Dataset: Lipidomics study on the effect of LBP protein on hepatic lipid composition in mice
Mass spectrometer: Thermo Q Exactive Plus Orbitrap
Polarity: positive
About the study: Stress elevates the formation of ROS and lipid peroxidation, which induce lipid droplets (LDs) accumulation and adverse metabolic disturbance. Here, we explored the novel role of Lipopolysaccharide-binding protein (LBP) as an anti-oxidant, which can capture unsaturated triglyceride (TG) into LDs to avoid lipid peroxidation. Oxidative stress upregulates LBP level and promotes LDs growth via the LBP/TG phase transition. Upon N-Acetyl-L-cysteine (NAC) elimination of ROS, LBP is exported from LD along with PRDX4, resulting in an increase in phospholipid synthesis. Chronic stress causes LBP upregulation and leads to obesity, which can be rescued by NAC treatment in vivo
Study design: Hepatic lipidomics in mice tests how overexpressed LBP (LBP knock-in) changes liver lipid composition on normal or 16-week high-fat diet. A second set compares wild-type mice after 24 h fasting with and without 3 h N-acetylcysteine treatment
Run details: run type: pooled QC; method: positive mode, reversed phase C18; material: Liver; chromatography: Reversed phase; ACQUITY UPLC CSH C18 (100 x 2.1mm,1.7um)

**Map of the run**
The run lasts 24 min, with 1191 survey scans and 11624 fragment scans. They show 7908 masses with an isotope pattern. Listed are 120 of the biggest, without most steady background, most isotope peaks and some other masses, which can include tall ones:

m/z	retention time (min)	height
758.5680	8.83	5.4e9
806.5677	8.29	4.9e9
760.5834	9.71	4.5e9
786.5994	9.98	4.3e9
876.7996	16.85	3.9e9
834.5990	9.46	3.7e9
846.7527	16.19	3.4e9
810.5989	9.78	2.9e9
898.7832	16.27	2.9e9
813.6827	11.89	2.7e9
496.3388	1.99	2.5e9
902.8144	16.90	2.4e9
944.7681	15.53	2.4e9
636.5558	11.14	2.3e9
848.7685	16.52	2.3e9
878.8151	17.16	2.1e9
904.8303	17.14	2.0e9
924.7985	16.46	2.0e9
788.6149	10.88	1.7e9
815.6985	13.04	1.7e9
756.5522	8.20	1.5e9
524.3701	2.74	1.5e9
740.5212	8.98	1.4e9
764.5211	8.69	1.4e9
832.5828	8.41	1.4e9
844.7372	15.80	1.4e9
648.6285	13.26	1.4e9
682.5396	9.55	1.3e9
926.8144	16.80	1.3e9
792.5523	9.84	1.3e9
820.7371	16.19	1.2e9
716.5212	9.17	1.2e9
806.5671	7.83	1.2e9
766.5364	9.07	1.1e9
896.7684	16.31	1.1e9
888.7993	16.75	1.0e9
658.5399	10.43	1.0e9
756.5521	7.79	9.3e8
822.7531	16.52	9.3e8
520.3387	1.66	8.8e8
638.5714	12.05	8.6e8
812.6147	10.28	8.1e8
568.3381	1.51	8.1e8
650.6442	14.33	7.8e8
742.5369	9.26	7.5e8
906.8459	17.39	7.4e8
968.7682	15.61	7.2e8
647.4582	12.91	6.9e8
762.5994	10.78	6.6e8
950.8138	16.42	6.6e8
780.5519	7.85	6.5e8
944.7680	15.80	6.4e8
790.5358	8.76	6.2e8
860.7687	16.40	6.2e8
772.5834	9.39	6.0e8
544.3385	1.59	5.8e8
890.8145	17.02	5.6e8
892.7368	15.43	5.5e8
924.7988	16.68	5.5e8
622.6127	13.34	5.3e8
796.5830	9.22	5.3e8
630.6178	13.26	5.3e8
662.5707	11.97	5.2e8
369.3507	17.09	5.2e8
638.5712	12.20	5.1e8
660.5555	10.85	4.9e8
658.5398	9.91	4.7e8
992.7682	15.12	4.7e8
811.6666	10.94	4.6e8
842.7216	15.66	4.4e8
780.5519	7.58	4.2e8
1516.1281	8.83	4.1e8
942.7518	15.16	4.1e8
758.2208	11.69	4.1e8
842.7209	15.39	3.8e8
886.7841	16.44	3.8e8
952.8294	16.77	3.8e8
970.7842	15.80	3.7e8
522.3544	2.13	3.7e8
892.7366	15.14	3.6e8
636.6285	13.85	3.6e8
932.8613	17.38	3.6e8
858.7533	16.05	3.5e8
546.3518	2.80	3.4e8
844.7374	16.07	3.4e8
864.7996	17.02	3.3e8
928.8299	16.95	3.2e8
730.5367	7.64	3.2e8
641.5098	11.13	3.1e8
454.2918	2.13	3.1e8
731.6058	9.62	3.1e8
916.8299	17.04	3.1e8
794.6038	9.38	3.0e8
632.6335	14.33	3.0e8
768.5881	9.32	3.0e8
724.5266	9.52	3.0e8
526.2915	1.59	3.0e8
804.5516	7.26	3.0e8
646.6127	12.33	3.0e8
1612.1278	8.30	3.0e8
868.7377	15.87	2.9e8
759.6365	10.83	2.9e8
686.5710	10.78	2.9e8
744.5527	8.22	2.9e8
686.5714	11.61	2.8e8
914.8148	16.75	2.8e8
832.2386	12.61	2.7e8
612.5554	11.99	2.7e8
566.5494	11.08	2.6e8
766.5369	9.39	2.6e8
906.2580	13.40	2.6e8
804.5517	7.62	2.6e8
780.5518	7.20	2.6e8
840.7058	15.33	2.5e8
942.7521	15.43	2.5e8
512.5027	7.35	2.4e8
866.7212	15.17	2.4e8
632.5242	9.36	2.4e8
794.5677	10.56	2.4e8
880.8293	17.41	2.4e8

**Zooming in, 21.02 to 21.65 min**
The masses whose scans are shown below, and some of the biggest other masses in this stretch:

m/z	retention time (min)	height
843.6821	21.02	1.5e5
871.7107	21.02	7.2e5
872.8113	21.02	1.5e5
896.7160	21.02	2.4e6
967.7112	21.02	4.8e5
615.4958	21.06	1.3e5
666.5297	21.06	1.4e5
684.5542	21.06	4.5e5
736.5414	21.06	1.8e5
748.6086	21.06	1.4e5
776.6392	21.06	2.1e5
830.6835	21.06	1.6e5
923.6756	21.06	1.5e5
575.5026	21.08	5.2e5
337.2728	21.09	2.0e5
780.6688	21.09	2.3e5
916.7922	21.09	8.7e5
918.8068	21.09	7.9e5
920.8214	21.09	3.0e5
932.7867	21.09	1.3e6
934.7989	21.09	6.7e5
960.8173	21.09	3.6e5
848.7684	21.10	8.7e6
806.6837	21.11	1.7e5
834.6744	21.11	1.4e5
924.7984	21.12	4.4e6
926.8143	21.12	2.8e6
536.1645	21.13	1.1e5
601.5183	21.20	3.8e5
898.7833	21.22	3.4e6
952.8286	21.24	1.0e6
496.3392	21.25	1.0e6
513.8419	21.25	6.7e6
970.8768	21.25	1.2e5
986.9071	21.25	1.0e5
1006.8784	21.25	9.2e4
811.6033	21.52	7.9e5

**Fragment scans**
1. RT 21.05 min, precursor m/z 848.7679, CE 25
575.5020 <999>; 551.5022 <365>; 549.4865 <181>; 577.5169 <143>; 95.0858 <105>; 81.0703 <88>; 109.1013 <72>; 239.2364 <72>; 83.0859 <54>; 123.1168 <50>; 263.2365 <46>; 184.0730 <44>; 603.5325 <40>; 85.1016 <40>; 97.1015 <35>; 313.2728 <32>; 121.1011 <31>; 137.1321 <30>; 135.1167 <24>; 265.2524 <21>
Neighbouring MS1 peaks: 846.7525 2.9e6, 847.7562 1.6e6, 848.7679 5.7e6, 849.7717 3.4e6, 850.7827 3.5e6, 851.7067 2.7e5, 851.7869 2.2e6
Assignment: Lipid: TG 50:2 (C53H98O6, [M+NH4]+).
Peaks:
81.0703 = C6H9+
83.0859 = C6H11+
85.1016 = C6H13+
95.0858 = C7H11+
109.1013 = C8H13+
123.1168 = C9H15+
239.2364 = C16H31O+
263.2365 = C18H31O+
551.5022 = C35H67O4+

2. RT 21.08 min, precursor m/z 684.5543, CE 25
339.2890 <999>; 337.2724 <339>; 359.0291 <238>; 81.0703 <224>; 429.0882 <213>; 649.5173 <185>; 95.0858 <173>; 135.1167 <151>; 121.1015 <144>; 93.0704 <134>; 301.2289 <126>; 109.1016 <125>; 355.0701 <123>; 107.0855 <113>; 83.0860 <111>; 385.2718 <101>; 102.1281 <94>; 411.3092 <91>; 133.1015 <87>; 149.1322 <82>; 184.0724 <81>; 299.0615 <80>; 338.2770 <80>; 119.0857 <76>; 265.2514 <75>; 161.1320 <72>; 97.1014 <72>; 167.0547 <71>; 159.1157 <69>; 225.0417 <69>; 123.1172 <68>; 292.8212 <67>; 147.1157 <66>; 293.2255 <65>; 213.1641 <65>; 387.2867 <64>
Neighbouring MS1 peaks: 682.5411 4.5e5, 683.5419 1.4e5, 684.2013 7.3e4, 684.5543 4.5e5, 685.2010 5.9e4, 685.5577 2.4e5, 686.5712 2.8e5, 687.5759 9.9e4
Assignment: Lipid: DG 40:7 (C43H70O5, [M+NH4]+).
Peaks:
81.0703 = C6H9+
83.0860 = C6H11+
93.0704 = C7H9+
95.0858 = C7H11+
97.1014 = C7H13+
102.1281 = C6H16N+
107.0855 = C8H11+
109.1016 = C8H13+
119.0857 = C9H11+
121.1015 = C9H13+
123.1172 = C9H15+
133.1015 = C10H13+
135.1167 = C10H15+
149.1322 = C11H17+
161.1320 = C12H17+
213.1641 = C16H21+
339.2890 = C21H39O3+

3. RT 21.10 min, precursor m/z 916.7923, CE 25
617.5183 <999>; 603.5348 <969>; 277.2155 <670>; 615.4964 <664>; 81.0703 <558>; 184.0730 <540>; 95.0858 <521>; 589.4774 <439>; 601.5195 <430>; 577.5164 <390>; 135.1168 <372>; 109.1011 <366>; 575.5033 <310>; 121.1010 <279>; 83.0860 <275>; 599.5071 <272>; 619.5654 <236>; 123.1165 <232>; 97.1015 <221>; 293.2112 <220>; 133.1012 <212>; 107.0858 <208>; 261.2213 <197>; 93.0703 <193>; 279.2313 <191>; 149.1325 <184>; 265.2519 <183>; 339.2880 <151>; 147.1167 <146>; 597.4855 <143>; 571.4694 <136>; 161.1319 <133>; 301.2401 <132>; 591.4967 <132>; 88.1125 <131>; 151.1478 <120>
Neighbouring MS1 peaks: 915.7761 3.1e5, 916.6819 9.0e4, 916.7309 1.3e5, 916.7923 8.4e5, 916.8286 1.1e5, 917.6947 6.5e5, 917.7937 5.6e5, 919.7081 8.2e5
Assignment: Formula only (level 4): ion C57H106NO7+; adduct uncertain.
Peaks:
81.0703 = C6H9+
83.0860 = C6H11+
88.1125 = C5H14N+
93.0703 = C7H9+
95.0858 = C7H11+
97.1015 = C7H13+
107.0858 = C8H11+
109.1011 = C8H13+
121.1010 = C9H13+
123.1165 = C9H15+
133.1012 = C10H13+
135.1168 = C10H15+
147.1167 = C11H15+
149.1325 = C11H17+
151.1478 = C11H19+
161.1319 = C12H17+
261.2213 = C18H29O+
279.2313 = C18H31O2+
293.2112 = C18H29O3+
301.2401 = C20H31NO+•
575.5033 = C37H67O4+
599.5071 = C39H67O4+
601.5195 = C39H69O4+
603.5348 = C39H71O4+
619.5654 = C40H75O4+

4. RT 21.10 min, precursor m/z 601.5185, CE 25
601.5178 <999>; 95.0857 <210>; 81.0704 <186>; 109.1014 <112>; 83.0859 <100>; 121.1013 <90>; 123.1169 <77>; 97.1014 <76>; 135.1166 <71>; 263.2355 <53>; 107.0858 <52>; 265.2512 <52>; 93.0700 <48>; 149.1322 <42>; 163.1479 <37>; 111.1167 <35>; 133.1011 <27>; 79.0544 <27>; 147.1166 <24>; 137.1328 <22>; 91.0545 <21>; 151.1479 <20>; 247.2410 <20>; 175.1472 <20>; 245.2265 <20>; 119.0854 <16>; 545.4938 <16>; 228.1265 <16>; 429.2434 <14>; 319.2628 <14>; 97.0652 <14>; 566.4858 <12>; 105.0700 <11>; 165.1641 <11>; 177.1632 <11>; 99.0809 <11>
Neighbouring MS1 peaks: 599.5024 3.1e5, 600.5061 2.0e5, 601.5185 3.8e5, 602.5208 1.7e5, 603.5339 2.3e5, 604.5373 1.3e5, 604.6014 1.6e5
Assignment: Composition C39H69O4+; not identified further. Likely class: Glycerolipids.
Peaks:
79.0544 = C6H7+
81.0704 = C6H9+
83.0859 = C6H11+
91.0545 = C7H7+
93.0700 = C7H9+
95.0857 = C7H11+
97.0652 = C6H9O+
97.1014 = C7H13+
99.0809 = C6H11O+
105.0700 = C8H9+
107.0858 = C8H11+
109.1014 = C8H13+
111.1167 = C8H15+
119.0854 = C9H11+
121.1013 = C9H13+
123.1169 = C9H15+
133.1011 = C10H13+
135.1166 = C10H15+
137.1328 = C10H17+
147.1166 = C11H15+
149.1322 = C11H17+
151.1479 = C11H19+
163.1479 = C12H19+
165.1641 = C12H21+
177.1632 = C13H21+
245.2265 = C18H29+
319.2628 = C21H35O2+
545.4938 = C36H65O3+ loss of C3H4O
601.5178 = precursor

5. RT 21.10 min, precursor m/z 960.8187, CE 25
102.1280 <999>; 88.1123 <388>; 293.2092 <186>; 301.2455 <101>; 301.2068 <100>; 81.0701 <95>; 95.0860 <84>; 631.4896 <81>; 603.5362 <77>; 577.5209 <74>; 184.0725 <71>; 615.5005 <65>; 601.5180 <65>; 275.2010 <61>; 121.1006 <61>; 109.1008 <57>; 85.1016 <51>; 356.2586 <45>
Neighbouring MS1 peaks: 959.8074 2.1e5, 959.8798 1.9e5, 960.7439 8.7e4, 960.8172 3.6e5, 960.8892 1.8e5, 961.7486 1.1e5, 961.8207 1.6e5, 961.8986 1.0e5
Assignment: Small ions: 109.1008 C8H13+, 102.1280 C6H16N+, 95.0860 C7H11+, 88.1123 C5H14N+, 85.1016 C6H13+, 81.0701 C6H9+. No formula scored well. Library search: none.

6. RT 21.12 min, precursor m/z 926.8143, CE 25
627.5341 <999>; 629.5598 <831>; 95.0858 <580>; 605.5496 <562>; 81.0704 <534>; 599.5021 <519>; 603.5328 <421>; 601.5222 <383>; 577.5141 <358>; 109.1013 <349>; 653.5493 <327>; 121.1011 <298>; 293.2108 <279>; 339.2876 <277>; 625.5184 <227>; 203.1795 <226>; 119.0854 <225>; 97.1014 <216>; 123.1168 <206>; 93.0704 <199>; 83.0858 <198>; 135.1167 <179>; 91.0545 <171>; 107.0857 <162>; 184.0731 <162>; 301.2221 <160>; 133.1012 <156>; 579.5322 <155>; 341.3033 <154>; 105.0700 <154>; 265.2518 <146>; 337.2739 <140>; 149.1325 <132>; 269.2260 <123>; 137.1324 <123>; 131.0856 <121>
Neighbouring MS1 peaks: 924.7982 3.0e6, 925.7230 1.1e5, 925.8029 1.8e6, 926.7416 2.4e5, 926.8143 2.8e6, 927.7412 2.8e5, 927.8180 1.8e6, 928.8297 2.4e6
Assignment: Composition C59H108NO6+; not identified further.
Peaks:
81.0704 = C6H9+
83.0858 = C6H11+
91.0545 = C7H7+
93.0704 = C7H9+
95.0858 = C7H11+
97.1014 = C7H13+
105.0700 = C8H9+
107.0857 = C8H11+
109.1013 = C8H13+
119.0854 = C9H11+
121.1011 = C9H13+
123.1168 = C9H15+
131.0856 = C10H11+
133.1012 = C10H13+
135.1167 = C10H15+
137.1324 = C10H17+
149.1325 = C11H17+
203.1795 = C15H23+
269.2260 = C20H29+
293.2108 = C18H29O3+
337.2739 = C21H37O3+
599.5021 = C39H67O4+
601.5222 = C39H69O4+
605.5496 = C39H73O4+
625.5184 = C41H69O4+
627.5341 = C41H71O4+
653.5493 = C43H73O4+

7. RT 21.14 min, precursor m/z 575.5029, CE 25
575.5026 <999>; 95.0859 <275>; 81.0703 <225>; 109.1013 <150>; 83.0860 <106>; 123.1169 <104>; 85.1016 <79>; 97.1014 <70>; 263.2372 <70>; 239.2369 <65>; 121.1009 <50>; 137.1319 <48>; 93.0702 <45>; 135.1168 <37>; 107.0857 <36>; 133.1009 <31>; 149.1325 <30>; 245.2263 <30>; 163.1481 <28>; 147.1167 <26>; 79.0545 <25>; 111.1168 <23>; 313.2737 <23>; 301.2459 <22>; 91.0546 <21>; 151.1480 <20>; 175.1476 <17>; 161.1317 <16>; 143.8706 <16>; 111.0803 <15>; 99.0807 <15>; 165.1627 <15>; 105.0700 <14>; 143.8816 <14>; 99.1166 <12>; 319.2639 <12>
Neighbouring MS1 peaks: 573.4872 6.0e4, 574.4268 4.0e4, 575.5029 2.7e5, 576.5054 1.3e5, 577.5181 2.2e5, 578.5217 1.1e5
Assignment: Composition C37H67O4+; not identified further.
Peaks:
79.0545 = C6H7+
81.0703 = C6H9+
83.0860 = C6H11+
85.1016 = C6H13+
91.0546 = C7H7+
93.0702 = C7H9+
95.0859 = C7H11+
97.1014 = C7H13+
99.0807 = C6H11O+
99.1166 = C7H15+
105.0700 = C8H9+
107.0857 = C8H11+
109.1013 = C8H13+
111.0803 = C7H11O+
111.1168 = C8H15+
121.1009 = C9H13+
123.1169 = C9H15+
133.1009 = C10H13+
135.1168 = C10H15+
137.1319 = C10H17+
147.1167 = C11H15+
149.1325 = C11H17+
151.1480 = C11H19+
163.1481 = C12H19+
175.1476 = C13H19+
239.2369 = C16H31O+
245.2263 = C18H29+
263.2372 = C18H31O+
313.2737 = C19H37O3+
319.2639 = C21H35O2+
575.5026 = precursor

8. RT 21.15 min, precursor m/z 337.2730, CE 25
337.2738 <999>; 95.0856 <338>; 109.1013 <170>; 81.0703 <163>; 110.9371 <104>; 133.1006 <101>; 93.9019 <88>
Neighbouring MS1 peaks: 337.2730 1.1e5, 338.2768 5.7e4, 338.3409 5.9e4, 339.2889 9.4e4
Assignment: Composition C21H37O3+; not identified further. Possibly formed in the source.
Peaks:
81.0703 = C6H9+
95.0856 = C7H11+
109.1013 = C8H13+
133.1006 = C10H13+
337.2738 = precursor

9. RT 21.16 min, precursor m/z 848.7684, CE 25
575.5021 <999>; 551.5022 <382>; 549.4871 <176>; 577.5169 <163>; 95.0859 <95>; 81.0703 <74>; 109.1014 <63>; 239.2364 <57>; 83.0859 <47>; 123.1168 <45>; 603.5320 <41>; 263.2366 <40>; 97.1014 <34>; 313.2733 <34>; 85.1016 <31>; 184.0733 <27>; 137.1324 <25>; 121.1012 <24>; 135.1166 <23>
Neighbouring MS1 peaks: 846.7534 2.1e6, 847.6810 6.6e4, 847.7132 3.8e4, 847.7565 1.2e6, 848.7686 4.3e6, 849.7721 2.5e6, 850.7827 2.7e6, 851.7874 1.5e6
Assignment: [M+NH4]+ of TG 50:2, C53H98O6 (rule-based lipid annotation). Only the total of carbons and double bonds is known.
Peaks:
81.0703 = C6H9+
83.0859 = C6H11+
95.0859 = C7H11+
109.1014 = C8H13+
123.1168 = C9H15+
239.2364 = C16H31O+
263.2366 = C18H31O+
549.4871 = C35H65O4+
551.5022 = C35H67O4+
575.5021 = C37H67O4+

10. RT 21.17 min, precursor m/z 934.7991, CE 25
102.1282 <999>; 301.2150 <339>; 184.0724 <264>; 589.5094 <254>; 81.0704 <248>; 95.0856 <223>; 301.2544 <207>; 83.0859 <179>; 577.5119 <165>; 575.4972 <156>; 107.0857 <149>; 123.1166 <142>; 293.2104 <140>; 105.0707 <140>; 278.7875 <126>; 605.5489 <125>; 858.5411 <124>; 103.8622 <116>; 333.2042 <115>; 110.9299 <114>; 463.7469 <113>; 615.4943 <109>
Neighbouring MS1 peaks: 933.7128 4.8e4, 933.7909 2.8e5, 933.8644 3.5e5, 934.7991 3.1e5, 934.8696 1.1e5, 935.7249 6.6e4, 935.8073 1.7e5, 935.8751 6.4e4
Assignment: Small ions: 123.1166 C9H15+, 107.0857 C8H11+, 105.0707 C8H9+, 102.1282 C6H16N+, 95.0856 C7H11+, 83.0859 C6H11+, 81.0704 C6H9+. No formula scored well. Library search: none.

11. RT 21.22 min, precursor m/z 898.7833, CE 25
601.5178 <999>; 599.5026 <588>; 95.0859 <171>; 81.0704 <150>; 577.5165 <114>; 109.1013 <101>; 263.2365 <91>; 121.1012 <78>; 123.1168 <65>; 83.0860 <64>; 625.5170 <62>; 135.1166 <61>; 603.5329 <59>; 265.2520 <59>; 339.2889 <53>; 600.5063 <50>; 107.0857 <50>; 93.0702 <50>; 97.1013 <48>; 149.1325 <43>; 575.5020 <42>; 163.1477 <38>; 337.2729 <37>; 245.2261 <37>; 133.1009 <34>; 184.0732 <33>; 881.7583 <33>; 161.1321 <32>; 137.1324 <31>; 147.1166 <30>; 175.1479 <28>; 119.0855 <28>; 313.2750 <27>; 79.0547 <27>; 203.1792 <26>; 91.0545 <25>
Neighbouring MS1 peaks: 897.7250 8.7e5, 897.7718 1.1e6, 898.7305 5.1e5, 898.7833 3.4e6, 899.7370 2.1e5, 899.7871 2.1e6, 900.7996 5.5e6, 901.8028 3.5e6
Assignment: [M+NH4]+ of TG 54:5, C57H100O6 (rule-based lipid annotation).
Peaks:
81.0704 = C6H9+
83.0860 = C6H11+
93.0702 = C7H9+
95.0859 = C7H11+
97.1013 = C7H13+
107.0857 = C8H11+
109.1013 = C8H13+
121.1012 = C9H13+
123.1168 = C9H15+
135.1166 = C10H15+
149.1325 = C11H17+
263.2365 = C18H31O+
265.2520 = C18H33O+
339.2889 = C21H39O3+
599.5026 = C39H67O4+
601.5178 = C39H69O4+

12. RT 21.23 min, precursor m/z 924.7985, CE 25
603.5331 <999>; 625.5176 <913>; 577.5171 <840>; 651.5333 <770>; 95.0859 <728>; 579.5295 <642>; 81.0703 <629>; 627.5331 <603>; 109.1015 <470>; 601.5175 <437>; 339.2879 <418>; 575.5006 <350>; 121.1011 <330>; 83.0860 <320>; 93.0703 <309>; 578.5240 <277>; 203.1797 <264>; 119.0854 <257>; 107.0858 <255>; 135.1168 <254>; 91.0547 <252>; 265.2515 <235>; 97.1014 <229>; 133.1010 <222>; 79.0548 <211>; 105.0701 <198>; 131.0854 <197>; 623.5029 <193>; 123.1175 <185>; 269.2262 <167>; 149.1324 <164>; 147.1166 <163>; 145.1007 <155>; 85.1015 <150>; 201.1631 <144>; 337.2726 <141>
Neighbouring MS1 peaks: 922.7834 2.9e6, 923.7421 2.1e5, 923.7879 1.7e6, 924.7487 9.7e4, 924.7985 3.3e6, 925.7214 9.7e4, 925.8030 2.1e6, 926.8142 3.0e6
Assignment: triacylglycerol; TG 56:6; C59H102O6; [M+NH4]+.
Peaks:
79.0548 = C6H7+
81.0703 = C6H9+
83.0860 = C6H11+
85.1015 = C6H13+
91.0547 = C7H7+
93.0703 = C7H9+
95.0859 = C7H11+
97.1014 = C7H13+
105.0701 = C8H9+
107.0858 = C8H11+
109.1015 = C8H13+
119.0854 = C9H11+
121.1011 = C9H13+
123.1175 = C9H15+
131.0854 = C10H11+
133.1010 = C10H13+
135.1168 = C10H15+
145.1007 = C11H13+
147.1166 = C11H15+
149.1324 = C11H17+
203.1797 = C15H23+
269.2262 = C20H29+
623.5029 = C41H67O4+
651.5333 = C43H71O4+

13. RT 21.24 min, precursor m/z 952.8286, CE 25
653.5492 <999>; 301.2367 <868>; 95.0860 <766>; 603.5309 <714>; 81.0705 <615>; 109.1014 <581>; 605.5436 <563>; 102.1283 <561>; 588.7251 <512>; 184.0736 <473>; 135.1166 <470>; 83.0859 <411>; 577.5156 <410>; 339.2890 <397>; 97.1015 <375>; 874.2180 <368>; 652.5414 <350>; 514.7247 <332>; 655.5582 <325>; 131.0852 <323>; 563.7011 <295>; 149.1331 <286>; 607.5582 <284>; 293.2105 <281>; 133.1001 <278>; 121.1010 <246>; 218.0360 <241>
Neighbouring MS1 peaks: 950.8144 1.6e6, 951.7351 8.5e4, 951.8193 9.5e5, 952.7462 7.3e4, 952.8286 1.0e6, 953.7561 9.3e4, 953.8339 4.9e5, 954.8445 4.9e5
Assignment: Small ions: 149.1331 C11H17+, 135.1166 C10H15+, 131.0852 C10H11+, 121.1010 C9H13+, 109.1014 C8H13+, 102.1283 C6H16N+, 97.1015 C7H13+, 95.0860 C7H11+, 83.0859 C6H11+, 81.0705 C6H9+. No formula scored well. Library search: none.

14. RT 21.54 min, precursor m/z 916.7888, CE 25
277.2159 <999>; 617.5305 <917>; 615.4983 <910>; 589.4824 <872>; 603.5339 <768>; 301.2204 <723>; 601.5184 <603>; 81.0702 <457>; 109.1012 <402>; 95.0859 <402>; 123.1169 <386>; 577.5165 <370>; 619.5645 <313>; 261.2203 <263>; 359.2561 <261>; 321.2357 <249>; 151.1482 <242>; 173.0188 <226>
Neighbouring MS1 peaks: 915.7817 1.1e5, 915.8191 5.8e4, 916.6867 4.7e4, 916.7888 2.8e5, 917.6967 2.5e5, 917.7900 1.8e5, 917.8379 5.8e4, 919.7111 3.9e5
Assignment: Small ions: 151.1482 C11H19+, 123.1169 C9H15+, 109.1012 C8H13+, 95.0859 C7H11+, 81.0702 C6H9+. No formula scored well. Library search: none.

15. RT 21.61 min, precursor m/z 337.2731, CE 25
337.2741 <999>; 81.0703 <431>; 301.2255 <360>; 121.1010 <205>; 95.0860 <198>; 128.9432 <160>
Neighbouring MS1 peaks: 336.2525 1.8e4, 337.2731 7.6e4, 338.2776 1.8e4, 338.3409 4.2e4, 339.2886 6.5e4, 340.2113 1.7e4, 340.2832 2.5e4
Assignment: Best ion formula, uncertain: C21H37O3+. Possibly formed in the source.
Peaks:
81.0703 = C6H9+
95.0860 = C7H11+
121.1010 = C9H13+
337.2741 = precursor

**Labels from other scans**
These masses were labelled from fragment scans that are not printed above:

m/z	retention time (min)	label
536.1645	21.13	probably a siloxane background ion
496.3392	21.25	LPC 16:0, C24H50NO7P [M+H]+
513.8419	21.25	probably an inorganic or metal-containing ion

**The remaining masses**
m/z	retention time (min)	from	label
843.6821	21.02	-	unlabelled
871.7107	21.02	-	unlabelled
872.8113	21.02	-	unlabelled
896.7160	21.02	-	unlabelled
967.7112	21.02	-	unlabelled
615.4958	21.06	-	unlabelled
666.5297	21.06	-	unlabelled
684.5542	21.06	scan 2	DG 40:7, C43H70O5 [M+NH4]+
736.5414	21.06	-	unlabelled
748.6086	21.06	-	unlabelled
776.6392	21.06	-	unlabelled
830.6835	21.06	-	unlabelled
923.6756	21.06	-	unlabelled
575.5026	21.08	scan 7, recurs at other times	C37H67O4+ (perhaps background, or a peak's tail)
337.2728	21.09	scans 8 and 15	C21H37O3+
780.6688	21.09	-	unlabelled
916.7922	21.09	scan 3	C57H106NO7+
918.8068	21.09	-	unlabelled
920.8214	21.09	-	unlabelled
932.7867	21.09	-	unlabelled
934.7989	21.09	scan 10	unlabelled
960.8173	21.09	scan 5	unlabelled
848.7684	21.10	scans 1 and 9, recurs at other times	TG 50:2, C53H98O6 [M+NH4]+ (perhaps background, or a peak's tail)
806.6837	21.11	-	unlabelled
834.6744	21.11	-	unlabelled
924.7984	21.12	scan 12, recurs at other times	TG 56:6, C59H102O6 [M+NH4]+ (perhaps background, or a peak's tail)
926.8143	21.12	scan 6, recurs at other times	C59H108NO6+ (perhaps background, or a peak's tail)
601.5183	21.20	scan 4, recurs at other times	C39H69O4+ (perhaps background, or a peak's tail)
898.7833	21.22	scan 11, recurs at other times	TG 54:5, C57H100O6 [M+NH4]+ (perhaps background, or a peak's tail)
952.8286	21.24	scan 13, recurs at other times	unlabelled (perhaps background, or a peak's tail)
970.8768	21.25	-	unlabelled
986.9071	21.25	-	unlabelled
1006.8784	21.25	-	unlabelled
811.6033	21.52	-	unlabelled